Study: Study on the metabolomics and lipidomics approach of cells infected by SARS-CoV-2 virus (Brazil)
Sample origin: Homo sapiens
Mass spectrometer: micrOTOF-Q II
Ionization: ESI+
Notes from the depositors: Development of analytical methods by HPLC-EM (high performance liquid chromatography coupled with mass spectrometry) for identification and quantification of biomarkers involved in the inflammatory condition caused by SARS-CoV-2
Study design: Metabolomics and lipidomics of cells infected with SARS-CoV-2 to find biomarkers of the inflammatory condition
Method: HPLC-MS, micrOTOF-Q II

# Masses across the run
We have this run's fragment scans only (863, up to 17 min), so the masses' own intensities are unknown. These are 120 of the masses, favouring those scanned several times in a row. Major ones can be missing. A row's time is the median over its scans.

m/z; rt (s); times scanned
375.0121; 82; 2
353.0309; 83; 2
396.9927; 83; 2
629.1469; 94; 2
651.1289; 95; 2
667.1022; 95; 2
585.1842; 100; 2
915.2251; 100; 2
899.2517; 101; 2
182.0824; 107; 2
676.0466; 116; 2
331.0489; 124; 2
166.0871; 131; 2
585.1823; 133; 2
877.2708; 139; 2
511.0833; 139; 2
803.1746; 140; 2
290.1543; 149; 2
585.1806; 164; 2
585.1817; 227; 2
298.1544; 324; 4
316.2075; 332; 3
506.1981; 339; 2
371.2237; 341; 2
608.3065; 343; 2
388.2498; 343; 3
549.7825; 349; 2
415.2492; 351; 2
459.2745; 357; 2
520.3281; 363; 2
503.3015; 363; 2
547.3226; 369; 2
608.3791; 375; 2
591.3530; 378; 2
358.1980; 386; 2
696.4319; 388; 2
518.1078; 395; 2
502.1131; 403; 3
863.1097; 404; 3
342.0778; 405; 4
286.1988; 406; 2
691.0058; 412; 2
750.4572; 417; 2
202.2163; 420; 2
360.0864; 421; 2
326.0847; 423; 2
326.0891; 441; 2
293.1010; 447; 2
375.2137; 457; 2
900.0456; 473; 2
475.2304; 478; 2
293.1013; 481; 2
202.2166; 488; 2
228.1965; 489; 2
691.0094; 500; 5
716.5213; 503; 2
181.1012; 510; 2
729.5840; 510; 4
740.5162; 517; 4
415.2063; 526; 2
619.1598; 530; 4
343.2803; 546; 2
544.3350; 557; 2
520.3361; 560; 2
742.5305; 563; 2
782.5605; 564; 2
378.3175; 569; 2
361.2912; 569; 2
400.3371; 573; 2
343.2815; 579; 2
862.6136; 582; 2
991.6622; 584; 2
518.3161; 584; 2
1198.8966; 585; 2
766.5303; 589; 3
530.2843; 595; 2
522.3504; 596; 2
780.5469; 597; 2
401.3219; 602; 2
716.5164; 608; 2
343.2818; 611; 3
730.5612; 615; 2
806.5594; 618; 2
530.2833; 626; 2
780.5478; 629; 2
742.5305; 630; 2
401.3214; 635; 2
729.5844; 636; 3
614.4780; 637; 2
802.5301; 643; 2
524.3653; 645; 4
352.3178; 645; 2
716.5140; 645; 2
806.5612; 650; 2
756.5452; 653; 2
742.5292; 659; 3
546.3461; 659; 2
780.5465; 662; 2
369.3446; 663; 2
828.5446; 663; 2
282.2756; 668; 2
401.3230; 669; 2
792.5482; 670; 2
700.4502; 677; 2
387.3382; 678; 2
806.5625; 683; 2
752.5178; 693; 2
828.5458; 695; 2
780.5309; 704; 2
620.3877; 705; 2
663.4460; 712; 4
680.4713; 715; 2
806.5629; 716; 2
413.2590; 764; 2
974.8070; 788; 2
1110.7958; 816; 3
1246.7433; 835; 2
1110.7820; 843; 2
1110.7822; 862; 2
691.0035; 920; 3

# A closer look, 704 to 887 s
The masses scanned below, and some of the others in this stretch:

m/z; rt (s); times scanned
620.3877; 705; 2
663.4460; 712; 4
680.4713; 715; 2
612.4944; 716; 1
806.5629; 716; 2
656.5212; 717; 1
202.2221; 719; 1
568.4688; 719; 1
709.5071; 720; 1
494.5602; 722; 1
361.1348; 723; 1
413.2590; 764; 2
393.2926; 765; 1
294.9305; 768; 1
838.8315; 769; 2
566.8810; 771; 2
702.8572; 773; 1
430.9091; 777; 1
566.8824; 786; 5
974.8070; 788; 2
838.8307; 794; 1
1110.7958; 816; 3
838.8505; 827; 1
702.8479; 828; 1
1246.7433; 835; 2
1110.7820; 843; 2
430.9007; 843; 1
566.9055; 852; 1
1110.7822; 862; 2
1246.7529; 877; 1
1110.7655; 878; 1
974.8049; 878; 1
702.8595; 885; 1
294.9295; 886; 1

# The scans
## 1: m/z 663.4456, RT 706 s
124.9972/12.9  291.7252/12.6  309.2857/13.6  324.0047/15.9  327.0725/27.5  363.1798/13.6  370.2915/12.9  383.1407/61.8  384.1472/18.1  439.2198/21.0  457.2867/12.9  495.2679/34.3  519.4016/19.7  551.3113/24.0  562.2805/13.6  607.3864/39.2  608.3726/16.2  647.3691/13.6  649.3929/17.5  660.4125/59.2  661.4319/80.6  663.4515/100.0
Best ion formula, uncertain: C42H64O4P+. This scan alone may not settle the call.

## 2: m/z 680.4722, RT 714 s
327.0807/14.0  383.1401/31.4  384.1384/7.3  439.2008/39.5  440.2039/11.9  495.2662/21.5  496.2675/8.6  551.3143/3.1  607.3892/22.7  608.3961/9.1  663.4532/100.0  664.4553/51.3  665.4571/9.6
[M+NH4]+ of C42H63O4P; best candidate, uncertain: Tris(2,4-di-tert-butylphenyl)phosphate, CC(C)(C)c1ccc(OP(=O)(Oc2ccc(C(C)(C)C)cc2C(C)(C)C)Oc2ccc(C(C)(C)C)cc2C(C)(C)C)c(C(C)(C)C)c1. This scan alone may not settle the call. Confidence 0.56.
Fragment ions: m/z 383.1401 C22H24O4P+ | m/z 439.2008 C26H32O4P+ | m/z 495.2662 C30H40O4P+ | m/z 607.3892 C38H56O4P+ | m/z 663.4532 C42H64O4P+ | m/z 664.4553 C42H65O4P+•
Ranked candidates for C42H63O4P [M+NH4]+: Tris(2,4-di-tert-butylphenyl)phosphate, CC(C)(C)c1ccc(OP(=O)(Oc2ccc(C(C)(C)C)cc2C(C)(C)C)Oc2ccc(C(C)(C)C)cc2C(C)(C)C)c(C(C)(C)C)c1: 0.56 | other: 0.44

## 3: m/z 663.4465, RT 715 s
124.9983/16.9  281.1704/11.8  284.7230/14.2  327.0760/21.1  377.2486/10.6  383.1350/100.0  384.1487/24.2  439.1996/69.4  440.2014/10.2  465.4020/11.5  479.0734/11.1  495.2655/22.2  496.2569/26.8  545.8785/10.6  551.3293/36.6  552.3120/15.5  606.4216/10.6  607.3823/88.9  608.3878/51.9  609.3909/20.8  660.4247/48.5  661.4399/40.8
Appears at about the same time as scan 2, and the two masses fit one molecule, C42H63O4P, as [M+NH4]+ there and [M+H]+ here. That would make the ion C42H64O4P+.

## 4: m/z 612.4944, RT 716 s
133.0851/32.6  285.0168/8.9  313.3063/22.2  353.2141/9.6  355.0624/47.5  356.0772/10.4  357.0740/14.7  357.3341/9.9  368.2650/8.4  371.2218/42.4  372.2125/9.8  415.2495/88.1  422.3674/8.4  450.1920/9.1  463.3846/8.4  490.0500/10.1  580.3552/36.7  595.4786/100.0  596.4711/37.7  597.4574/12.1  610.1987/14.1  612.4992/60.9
Best ion formula, uncertain: C39H66NO4+. Much of the strong signal is not assigned to this ion.

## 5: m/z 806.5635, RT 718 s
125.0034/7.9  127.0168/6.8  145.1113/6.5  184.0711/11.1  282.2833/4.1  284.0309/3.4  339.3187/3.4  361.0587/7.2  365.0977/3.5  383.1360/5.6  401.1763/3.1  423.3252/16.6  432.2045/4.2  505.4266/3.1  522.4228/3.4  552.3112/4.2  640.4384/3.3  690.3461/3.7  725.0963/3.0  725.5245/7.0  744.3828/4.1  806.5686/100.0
Fragments are those of a phosphatidylcholine. Mass fits PC 38:6, C46H80NO8P, as [M+H]+.
Fragment ions: m/z 184.0711 C5H15NO4P+ | m/z 383.1360 C22H24O4P+ | m/z 423.3252 C29H43O2+ | m/z 640.4384 C36H65O7P+• | m/z 725.5245 C45H74O5P+ | m/z 806.5686 C46H81NO8P+ (precursor)

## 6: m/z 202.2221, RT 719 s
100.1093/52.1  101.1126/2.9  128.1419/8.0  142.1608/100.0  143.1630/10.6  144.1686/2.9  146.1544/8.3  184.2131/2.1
Unknown.

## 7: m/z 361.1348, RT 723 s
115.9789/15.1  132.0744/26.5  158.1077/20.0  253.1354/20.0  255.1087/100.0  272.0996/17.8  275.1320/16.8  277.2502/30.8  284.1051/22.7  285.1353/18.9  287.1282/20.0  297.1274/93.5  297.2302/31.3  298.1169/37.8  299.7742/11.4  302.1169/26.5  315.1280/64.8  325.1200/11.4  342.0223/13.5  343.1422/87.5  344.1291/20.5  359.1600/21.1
Best ion formula, uncertain: C18H21N2O6+. This scan alone may not settle the call.

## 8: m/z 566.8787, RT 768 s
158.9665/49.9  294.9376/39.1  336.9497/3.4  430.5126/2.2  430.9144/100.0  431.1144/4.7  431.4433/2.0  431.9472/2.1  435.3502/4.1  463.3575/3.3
Likely inorganic or metal-containing ion. Confidence 0.80.

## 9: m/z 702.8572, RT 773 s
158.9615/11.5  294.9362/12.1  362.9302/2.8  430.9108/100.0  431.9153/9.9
Reads as salt cluster ion (C10H10O20Na11+). Confidence 0.60.

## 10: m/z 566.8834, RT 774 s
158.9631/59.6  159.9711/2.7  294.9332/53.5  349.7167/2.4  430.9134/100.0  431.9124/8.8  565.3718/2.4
Likely inorganic or metal-containing ion. Confidence 0.80.

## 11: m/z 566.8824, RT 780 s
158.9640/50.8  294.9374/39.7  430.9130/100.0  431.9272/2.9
Likely inorganic or metal-containing ion. Confidence 0.80.

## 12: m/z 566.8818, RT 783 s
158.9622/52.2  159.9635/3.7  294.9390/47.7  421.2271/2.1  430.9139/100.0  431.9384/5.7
Likely inorganic or metal-containing ion. Confidence 0.80.

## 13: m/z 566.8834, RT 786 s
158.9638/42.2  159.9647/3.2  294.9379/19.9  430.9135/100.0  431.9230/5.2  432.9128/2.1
Likely inorganic or metal-containing ion. Confidence 0.80.

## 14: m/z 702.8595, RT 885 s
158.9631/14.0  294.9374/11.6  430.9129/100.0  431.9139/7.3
Likely salt cluster ion. Confidence 0.60.

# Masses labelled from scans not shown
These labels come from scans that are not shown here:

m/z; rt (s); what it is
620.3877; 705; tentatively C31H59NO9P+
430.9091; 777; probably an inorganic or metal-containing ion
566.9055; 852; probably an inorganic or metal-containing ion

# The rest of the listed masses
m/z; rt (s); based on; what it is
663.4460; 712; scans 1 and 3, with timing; probably [M+H]+ of the molecule that gives 680.4713 (tentatively Tris(2,4-di-tert-butylphenyl)phosphate), usually a lab contaminant
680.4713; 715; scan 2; tentatively Tris(2,4-di-tert-butylphenyl)phosphate, C42H63O4P [M+NH4]+, usually a lab contaminant
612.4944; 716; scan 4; tentatively C39H66NO4+ (the spectrum may be mixed)
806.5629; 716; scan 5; PC 38:6, C46H80NO8P [M+H]+
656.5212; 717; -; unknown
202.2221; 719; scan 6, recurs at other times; unknown (perhaps background, or a peak's tail)
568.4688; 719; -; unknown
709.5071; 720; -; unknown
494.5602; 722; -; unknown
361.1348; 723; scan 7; tentatively C18H21N2O6+
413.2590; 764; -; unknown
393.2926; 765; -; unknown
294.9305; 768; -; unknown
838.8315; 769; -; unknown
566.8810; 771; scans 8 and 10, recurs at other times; probably an inorganic or metal-containing ion (perhaps background, or a peak's tail)
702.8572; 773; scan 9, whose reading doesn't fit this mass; unknown
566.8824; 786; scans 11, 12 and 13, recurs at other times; probably an inorganic or metal-containing ion (perhaps background, or a peak's tail)
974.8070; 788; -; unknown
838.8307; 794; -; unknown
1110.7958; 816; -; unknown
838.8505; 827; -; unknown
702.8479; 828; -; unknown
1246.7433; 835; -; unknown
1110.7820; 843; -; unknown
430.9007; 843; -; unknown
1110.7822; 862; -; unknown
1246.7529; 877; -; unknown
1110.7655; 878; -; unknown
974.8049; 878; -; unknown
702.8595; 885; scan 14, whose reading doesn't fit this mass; unknown
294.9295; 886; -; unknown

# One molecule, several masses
- At 715 s, 2 masses probably come from one molecule, tentatively Tris(2,4-di-tert-butylphenyl)phosphate (C42H63O4P), usually a lab contaminant: 680.4713 [M+NH4]+ and 663.4460 [M+H]+.